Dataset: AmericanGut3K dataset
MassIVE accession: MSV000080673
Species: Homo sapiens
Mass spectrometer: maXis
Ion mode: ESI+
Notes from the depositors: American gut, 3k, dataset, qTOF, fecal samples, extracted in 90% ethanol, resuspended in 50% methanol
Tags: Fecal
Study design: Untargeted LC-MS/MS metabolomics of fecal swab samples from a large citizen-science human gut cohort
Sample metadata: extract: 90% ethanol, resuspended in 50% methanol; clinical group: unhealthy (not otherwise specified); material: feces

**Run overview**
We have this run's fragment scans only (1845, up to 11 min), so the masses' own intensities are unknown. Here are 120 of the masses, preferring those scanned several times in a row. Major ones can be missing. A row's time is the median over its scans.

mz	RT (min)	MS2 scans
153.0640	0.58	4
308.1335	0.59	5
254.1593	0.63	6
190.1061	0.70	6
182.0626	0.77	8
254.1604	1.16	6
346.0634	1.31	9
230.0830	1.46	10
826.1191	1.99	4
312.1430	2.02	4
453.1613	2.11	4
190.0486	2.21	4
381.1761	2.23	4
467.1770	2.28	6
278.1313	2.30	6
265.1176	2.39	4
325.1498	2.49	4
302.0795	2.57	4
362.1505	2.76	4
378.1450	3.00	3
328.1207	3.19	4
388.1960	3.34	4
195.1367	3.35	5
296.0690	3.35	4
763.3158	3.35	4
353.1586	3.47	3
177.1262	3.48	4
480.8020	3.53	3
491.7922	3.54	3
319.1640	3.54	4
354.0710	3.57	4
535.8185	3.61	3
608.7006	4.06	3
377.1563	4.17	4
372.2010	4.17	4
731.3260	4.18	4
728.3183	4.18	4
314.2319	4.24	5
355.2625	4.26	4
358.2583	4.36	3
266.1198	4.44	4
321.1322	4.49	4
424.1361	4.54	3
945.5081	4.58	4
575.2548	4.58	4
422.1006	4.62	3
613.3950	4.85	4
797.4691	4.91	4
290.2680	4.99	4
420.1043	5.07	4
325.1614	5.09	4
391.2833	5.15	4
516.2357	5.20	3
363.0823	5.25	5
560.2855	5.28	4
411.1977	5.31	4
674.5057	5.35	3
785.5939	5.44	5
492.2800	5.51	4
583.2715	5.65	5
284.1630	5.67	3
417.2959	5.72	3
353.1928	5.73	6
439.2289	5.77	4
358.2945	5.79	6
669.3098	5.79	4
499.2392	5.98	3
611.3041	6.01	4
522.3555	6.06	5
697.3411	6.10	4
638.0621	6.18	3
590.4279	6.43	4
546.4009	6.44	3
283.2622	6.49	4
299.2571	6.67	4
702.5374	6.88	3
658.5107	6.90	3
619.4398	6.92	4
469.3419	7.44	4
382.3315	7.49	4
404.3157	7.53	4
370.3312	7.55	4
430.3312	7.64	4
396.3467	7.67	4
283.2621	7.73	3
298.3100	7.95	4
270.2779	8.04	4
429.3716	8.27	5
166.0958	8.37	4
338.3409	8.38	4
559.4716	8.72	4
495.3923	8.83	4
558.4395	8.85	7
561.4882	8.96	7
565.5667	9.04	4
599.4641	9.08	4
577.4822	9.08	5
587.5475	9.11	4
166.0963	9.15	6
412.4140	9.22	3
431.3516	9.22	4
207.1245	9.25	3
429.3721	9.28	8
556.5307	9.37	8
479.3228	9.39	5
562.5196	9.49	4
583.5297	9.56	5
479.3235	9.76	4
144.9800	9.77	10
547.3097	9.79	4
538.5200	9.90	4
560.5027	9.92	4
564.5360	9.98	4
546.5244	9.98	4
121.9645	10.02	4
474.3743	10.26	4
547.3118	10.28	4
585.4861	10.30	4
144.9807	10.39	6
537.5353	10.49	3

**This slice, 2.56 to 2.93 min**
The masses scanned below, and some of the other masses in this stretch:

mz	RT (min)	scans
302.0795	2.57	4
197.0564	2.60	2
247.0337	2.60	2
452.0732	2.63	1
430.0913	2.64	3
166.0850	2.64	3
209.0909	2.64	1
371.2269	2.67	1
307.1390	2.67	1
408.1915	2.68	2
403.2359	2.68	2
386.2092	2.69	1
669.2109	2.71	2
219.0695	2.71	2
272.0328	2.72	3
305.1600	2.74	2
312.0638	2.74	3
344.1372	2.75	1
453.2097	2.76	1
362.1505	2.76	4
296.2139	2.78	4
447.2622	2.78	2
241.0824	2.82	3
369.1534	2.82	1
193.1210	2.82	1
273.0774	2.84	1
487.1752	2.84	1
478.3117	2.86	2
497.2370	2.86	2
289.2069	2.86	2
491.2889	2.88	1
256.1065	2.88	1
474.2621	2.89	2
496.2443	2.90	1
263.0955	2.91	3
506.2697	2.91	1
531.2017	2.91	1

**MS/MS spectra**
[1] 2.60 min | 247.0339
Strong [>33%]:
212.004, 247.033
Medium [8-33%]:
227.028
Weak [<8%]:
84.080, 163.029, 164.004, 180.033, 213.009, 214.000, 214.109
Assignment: Tentative composition C9H9F2N2O2S+.

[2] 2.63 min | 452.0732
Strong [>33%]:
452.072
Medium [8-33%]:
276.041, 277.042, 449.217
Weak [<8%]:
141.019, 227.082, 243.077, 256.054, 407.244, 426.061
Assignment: [M+Na]+ of C16H19N3O9S; best candidate, uncertain: Cc1cc(N(C2OC(C(=O)O)C(O)C(O)C2O)S(=O)(=O)c2ccc(N)cc2)no1. This ion alone may not settle the call. Estimated probability 0.67.

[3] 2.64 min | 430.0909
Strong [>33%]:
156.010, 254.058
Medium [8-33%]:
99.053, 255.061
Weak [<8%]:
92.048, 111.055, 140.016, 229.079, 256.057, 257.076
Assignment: Comes out with scan 2, and the two masses fit one molecule, C16H19N3O9S, as [M+Na]+ there and [M+H]+ here. [M+H]+ of C16H19N3O9S, probably Cc1cc(N(C2OC(C(=O)O)C(O)C(O)C2O)S(=O)(=O)c2ccc(N)cc2)no1. Estimated probability 0.71.
Peak formulas, by exact mass:
92.048 C6H6N+ (piece *c1ccc(N)cc1)
99.053 C4H7N2O+
111.055 C5H7N2O+
156.010 C6H6NO2S+ (piece *S(=O)(=O)c1ccc(N)cc1)
254.058 C10H12N3O3S+ (piece *N(c1cc(C)on1)S(=O)(=O)c1ccc(N)cc1)
Chance of each structure for C16H19N3O9S [M+H]+:
Cc1cc(N(C2OC(C(=O)O)C(O)C(O)C2O)S(=O)(=O)c2ccc(N)cc2)no1 (71%)
Cc1cc(N(C(=O)C2OC(O)C(O)C(O)C2O)S(=O)(=O)c2ccc(N)cc2)no1 (4%)
other (25%)

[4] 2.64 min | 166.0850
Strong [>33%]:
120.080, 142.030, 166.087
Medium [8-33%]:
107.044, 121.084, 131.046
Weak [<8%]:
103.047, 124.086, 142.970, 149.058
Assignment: The ion is C9H12NO2+. Possibly formed in the source. Estimated probability 1.00.
Peak formulas, by exact mass:
120.080 C8H10N+ (CH2O2 lost)
149.058 C9H9O2+ (NH3 lost)

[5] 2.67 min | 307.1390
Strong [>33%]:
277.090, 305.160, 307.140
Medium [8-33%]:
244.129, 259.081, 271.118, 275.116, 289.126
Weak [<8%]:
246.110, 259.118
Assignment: Precursor loses H2O to 289.126, 2 H2O to 271.118. Formula: undetermined. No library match.

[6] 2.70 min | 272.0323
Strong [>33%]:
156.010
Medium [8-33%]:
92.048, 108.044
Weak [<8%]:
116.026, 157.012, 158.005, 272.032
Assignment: [M+H]+ of C9H10N4O2S2; best candidate, uncertain: sulfamethizole, Cc1nnc(NS(=O)(=O)c2ccc(N)cc2)s1. What was isolated is the M+1 isotope of that ion. Estimated probability 0.53.

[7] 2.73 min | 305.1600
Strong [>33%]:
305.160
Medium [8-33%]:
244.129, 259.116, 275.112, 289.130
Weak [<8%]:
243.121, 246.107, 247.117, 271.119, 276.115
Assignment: Ion C15H21N4O3+, likely [M+H]+ of C15H20N4O3; structure open. Estimated probability 0.94.
Peak formulas, by exact mass:
243.121 C13H15N4O+ (C2H6O2 lost)
247.117 C12H15N4O2+ (C3H6O lost)
259.116 C13H15N4O2+ (C2H6O lost)
271.119 C14H15N4O2+
275.112 C13H15N4O3+ (C2H6 lost)
289.130 C14H17N4O3+ (CH4 lost)
305.160 C15H21N4O3+ (precursor)
Chance of each structure for C15H20N4O3 [M+H]+:
COc1cc(Cc2c(C)nc(N)nc2N)cc(OC)c1OC (20%)
COc1cc(Nc2cc(N(C)C)ncn2)cc(OC)c1OC (6%)
CNc1ncc(Cc2cc(OC)c(OC)c(OC)c2)c(N)n1 (6%)
other (68%)

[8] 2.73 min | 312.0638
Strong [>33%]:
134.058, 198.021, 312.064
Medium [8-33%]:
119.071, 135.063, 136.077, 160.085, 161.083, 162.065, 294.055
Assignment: Ion C12H14N3O5S+, likely [M+H]+ of C12H13N3O5S; structure open. Estimated probability 0.87. Likely class: Benzene and substituted derivatives.
Peak formulas, by exact mass:
134.058 C8H8NO+ (C4H6N2O4S lost)
160.085 C9H10N3+ (C3H4O5S lost)
162.065 C8H8N3O+ (C4H6O4S lost)
198.021 C8H8NO3S+ (C4H6N2O2 lost)
312.064 C12H14N3O5S+ (precursor)

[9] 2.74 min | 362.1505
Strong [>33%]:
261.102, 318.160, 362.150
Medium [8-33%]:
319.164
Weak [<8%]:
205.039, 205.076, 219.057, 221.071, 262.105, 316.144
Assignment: Putatively Levofloxacin (C18H20FN3O4, [M+H]+): c1(=O)c(C(=O)O)cn2c3c(c(N4CCN(C)CC4)c(F)cc13)OCC2C. Compound class: Organoheterocyclic compounds / Quinolines and derivatives.
Peak formulas, by exact mass:
205.039 C10H6FN2O2+ (C8H15NO2 lost)
205.076 C11H10FN2O+ (C7H11NO3 lost)
219.057 C16H8F+
221.071 C11H10FN2O2+ (C7H11NO2 lost)
316.144 C17H19FN3O2+ (CH2O2 lost)
318.160 C17H21FN3O2+ (CO2 lost)
362.150 C18H21FN3O4+ (precursor)

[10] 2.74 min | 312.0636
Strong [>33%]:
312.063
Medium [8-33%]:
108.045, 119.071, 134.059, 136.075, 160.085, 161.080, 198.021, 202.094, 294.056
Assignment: Ion C12H14N3O5S+, likely [M+H]+ of C12H13N3O5S; structure open. Estimated probability 0.87. Likely class: Benzene and substituted derivatives.
Peak formulas, by exact mass:
134.059 C8H8NO+ (C4H6N2O4S lost)
136.075 C8H10NO+ (C4H4N2O4S lost)
160.085 C9H10N3+ (C3H4O5S lost)
198.021 C8H8NO3S+ (C4H6N2O2 lost)
312.063 C12H14N3O5S+ (precursor)

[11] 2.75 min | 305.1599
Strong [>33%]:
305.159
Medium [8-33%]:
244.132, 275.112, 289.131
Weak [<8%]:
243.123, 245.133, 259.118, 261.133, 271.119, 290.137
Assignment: Ion C15H21N4O3+, likely [M+H]+ of C15H20N4O3; structure open. Estimated probability 0.93.
Peak formulas, by exact mass:
243.123 C13H15N4O+ (C2H6O2 lost)
259.118 C13H15N4O2+ (C2H6O lost)
261.133 C13H17N4O2+ (C2H4O lost)
271.119 C14H15N4O2+
275.112 C13H15N4O3+ (C2H6 lost)
305.159 C15H21N4O3+ (precursor)
Chance of each structure for C15H20N4O3 [M+H]+:
COc1cc(Cc2c(C)nc(N)nc2N)cc(OC)c1OC (20%)
COc1cc(Nc2cc(N(C)C)ncn2)cc(OC)c1OC (6%)
CNc1ncc(Cc2cc(OC)c(OC)c(OC)c2)c(N)n1 (6%)
other (68%)

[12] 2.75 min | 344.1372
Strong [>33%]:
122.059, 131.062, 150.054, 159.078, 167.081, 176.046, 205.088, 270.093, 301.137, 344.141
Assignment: Tentative composition C18H19FN3O3+. This ion alone may not settle the call. Estimated probability 0.81.
Peak formulas, by exact mass:
131.062 C5H8FN2O+
159.078 C11H11O+ (C7H8FN3O2 lost)
176.046 C5H7FN3O3+ (C13H12 lost)
344.141 C18H19FN3O3+ (precursor)

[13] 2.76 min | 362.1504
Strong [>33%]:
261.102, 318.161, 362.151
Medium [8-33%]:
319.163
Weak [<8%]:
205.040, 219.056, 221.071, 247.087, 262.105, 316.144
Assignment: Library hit: Levofloxacin; C18H20FN3O4; [M+H]+; N1(c2c(F)cc3c(=O)c(C(=O)O)cn4c3c2OCC4C)CCN(C)CC1. (Organoheterocyclic compounds > Quinolines and derivatives).
Peak formulas, by exact mass:
205.040 C10H6FN2O2+ (C8H15NO2 lost)
219.056 C11H8FN2O2+ (C7H13NO2 lost)
221.071 C11H10FN2O2+ (C7H11NO2 lost)
316.144 C17H19FN3O2+ (CH2O2 lost)
318.161 C17H21FN3O2+ (CO2 lost)
362.151 C18H21FN3O4+ (precursor)

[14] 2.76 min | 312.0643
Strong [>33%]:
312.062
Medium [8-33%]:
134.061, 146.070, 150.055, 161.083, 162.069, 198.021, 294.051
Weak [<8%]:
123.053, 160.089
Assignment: [M+H]+ of C12H13N3O5S; best candidate, uncertain: N4-acetyl-5-hydroxysulfamethoxazole*, CC(=O)Nc1ccc(S(=O)(=O)Nc2cc(CO)on2)cc1. Estimated probability 0.67. Likely class: Benzene and substituted derivatives.
Peak formulas, by exact mass:
123.053 C6H7N2O+ (C6H7NO4S lost)
134.061 C8H8NO+ (C4H6N2O4S lost)
146.070 C8H8N3+ (C4H6O5S lost)
150.055 C8H8NO2+ (C4H6N2O3S lost)
198.021 C8H8NO3S+ (C4H6N2O2 lost)
294.051 C12H12N3O4S+ (H2O lost)
312.062 C12H14N3O5S+ (precursor)
Chance of each structure for C12H13N3O5S [M+H]+:
N4-acetyl-5-hydroxysulfamethoxazole*, CC(=O)Nc1ccc(S(=O)(=O)Nc2cc(CO)on2)cc1 (67%)
COc1cc(NS(=O)(=O)c2ccc(NC(C)=O)cc2)no1 (in silico) (3%)
other (30%)

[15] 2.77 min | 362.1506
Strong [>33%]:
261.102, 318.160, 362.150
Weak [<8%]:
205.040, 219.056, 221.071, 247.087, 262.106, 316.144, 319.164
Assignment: Putatively Levofloxacin (C18H20FN3O4, [M+H]+): CC1COc2c(N3CCN(C)CC3)c(F)cc3c(=O)c(C(=O)O)cn1c23.
Peak formulas, by exact mass:
205.040 C10H6FN2O2+ (C8H15NO2 lost)
219.056 C11H8FN2O2+ (C7H13NO2 lost)
221.071 C11H10FN2O2+ (C7H11NO2 lost)
316.144 C17H19FN3O2+ (CH2O2 lost)
318.160 C17H21FN3O2+ (CO2 lost)
362.150 C18H21FN3O4+ (precursor)

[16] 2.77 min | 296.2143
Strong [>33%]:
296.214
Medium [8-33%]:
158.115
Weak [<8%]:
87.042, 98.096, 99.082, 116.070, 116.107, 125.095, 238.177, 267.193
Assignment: Low-mass fragments fit 98.096 C6H12N+, 87.042 C4H7O2+. Formula: undetermined. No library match.

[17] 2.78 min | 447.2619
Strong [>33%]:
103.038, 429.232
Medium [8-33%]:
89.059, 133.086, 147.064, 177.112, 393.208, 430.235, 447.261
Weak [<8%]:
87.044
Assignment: Low-mass fragments fit 103.038 C4H7O3+, 89.059 C4H9O2+, 87.044 C4H7O2+. Formula: undetermined. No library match.

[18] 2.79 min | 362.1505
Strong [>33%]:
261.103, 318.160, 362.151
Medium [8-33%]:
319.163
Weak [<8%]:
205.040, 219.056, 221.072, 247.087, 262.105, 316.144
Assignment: Putatively Levofloxacin (C18H20FN3O4, [M+H]+): CC1COc2c(N3CCN(C)CC3)c(F)cc3c(=O)c(C(=O)O)cn1c23.
Peak formulas, by exact mass:
205.040 C10H6FN2O2+ (C8H15NO2 lost)
219.056 C11H8FN2O2+ (C7H13NO2 lost)
221.072 C11H10FN2O2+ (C7H11NO2 lost)
261.103 C14H14FN2O2+ (C4H7NO2 lost)
316.144 C17H19FN3O2+ (CH2O2 lost)
318.160 C17H21FN3O2+ (CO2 lost)
362.151 C18H21FN3O4+ (precursor)

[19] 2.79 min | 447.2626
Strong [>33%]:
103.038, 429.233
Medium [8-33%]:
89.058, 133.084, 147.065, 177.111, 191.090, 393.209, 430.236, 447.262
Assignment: Low-mass fragments fit 103.038 C4H7O3+, 89.058 C4H9O2+. Formula: undetermined. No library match.

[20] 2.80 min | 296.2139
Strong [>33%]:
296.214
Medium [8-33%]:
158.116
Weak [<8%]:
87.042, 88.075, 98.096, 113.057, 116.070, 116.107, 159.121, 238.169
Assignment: Low-mass fragments fit 98.096 C6H12N+, 88.075 C4H10NO+, 87.042 C4H7O2+. Formula: undetermined. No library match.

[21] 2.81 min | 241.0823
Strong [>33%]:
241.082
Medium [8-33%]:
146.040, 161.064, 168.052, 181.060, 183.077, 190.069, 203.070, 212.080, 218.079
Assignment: Tentative composition C13H14NaO3+. This ion alone may not settle the call. Estimated probability 0.70.
Peak formulas, by exact mass:
181.060 C11H10NaO+ (C2H4O2 lost)
203.070 C12H11O3+ (CH3Na lost)
241.082 C13H14NaO3+ (precursor)

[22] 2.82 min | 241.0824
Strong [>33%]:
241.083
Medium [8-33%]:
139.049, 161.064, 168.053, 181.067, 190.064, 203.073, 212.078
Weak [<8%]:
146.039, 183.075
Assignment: Tentative composition C13H14NaO3+. This ion alone may not settle the call.

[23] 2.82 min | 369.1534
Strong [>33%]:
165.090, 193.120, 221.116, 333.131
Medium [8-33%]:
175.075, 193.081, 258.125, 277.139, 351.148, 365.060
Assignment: Precursor loses 2 H2O to 333.131, C6H8O6 to 193.120. Formula: undetermined. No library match.

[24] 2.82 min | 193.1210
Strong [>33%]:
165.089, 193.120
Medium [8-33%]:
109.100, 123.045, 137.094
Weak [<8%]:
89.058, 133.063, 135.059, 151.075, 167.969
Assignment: The ion is C12H17O2+. A better scan would help confirm this. Estimated probability 0.91.
Peak formulas, by exact mass:
109.100 C8H13+ (C4H4O2 lost)
133.063 C9H9O+ (C3H8O lost)
137.094 C9H13O+ (C3H4O lost)
151.075 C9H11O2+ (C3H6 lost)
165.089 C10H13O2+ (C2H4 lost)
193.120 C12H17O2+ (precursor)

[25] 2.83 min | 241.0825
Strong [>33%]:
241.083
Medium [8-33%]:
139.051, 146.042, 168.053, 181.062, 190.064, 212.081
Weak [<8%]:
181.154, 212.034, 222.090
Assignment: Tentative composition C13H14NaO3+. This ion alone may not settle the call.

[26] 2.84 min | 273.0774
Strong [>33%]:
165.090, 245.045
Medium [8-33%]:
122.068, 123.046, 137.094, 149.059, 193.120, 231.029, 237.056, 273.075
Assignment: Precursor loses C2H4 to 245.045, 2 H2O to 237.056, C3H6 to 231.029, SO3 to 193.120. Formula candidates: C12H17O5S+ 0.17. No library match.

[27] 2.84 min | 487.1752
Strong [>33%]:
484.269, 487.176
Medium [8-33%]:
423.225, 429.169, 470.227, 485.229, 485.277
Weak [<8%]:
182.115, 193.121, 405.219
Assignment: Formula: undetermined. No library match.

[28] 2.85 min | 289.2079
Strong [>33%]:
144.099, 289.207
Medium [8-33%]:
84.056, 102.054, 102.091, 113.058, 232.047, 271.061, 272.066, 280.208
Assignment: Low-mass fragments fit 102.054 C4H8NO2+. Formula: undetermined. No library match.

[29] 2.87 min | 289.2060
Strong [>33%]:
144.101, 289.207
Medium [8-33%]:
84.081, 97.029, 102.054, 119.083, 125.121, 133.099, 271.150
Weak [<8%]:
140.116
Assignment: Low-mass fragments fit 84.081 C5H10N+. Formula: undetermined. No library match.

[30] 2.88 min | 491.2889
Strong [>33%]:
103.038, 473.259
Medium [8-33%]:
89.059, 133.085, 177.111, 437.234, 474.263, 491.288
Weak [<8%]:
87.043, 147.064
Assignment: Tentative composition C28H44O5P+. This spectrum alone may not be enough to confirm it.

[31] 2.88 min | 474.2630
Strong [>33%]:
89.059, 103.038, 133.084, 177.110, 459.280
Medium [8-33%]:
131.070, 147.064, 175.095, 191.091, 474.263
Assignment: Low-mass fragments fit 103.038 C4H7O3+, 89.059 C4H9O2+. Formula: undetermined. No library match.

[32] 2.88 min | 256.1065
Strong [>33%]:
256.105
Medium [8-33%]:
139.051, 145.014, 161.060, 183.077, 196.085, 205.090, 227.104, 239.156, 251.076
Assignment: Tentative composition C13H19ClNO2+. A better scan would help confirm this.

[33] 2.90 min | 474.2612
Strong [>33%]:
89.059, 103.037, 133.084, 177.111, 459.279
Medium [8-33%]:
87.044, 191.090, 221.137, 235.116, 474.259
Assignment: Low-mass fragments fit 103.037 C4H7O3+, 89.059 C4H9O2+, 87.044 C4H7O2+. Formula: undetermined. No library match.

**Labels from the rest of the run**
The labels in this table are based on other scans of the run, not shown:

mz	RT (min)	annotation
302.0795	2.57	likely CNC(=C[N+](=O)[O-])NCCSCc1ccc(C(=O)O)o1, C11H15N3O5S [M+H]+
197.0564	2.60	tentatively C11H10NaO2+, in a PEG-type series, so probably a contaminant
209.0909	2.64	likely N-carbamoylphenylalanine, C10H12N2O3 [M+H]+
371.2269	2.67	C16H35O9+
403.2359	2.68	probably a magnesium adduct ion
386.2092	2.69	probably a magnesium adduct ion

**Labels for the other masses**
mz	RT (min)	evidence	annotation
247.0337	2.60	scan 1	tentatively C9H9F2N2O2S+
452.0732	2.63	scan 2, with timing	probably [M+Na]+ of the molecule that gives 430.0913 (C16H19N3O9S)
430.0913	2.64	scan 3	likely Cc1cc(N(C2OC(C(=O)O)C(O)C(O)C2O)S(=O)(=O)c2ccc(N)cc2)no1, C16H19N3O9S [M+H]+
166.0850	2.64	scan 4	C9H12NO2+
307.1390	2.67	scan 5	unassigned
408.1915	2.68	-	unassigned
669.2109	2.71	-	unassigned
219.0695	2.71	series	likely an ethoxylated polymer, one of a series with steps of C2H4O
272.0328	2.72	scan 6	perhaps an isotope peak of C9H11N4O2S2+
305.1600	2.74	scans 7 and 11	probably C15H20N4O3 [M+H]+
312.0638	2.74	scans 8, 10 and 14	probably C12H13N3O5S [M+H]+
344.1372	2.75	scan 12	tentatively C18H19FN3O3+
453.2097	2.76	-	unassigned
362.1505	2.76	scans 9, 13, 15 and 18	putatively Levofloxacin, C18H20FN3O4 [M+H]+
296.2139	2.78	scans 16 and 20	unassigned
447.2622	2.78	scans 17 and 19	unassigned
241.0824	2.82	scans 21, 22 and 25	tentatively C13H14NaO3+, in a PEG-type series, so probably a contaminant
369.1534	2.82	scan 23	unassigned
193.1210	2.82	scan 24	probably C12H17O2+
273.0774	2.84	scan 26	unassigned
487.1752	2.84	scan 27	unassigned
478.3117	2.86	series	likely an ethoxylated polymer, one of a series with steps of C2H4O
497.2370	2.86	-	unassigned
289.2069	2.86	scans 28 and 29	unassigned
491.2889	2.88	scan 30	tentatively C28H44O5P+
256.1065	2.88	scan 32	tentatively C13H19ClNO2+
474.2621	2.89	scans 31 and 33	unassigned
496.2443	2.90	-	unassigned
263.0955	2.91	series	likely an ethoxylated polymer, one of a series with steps of C2H4O
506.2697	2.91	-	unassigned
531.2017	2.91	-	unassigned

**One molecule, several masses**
- At 2.64 min, 2 masses probably come from one molecule, likely Cc1cc(N(C2OC(C(=O)O)C(O)C(O)C2O)S(=O)(=O)c2ccc(N)cc2)no1 (C16H19N3O9S): 430.0913 [M+H]+ and 452.0732 [M+Na]+.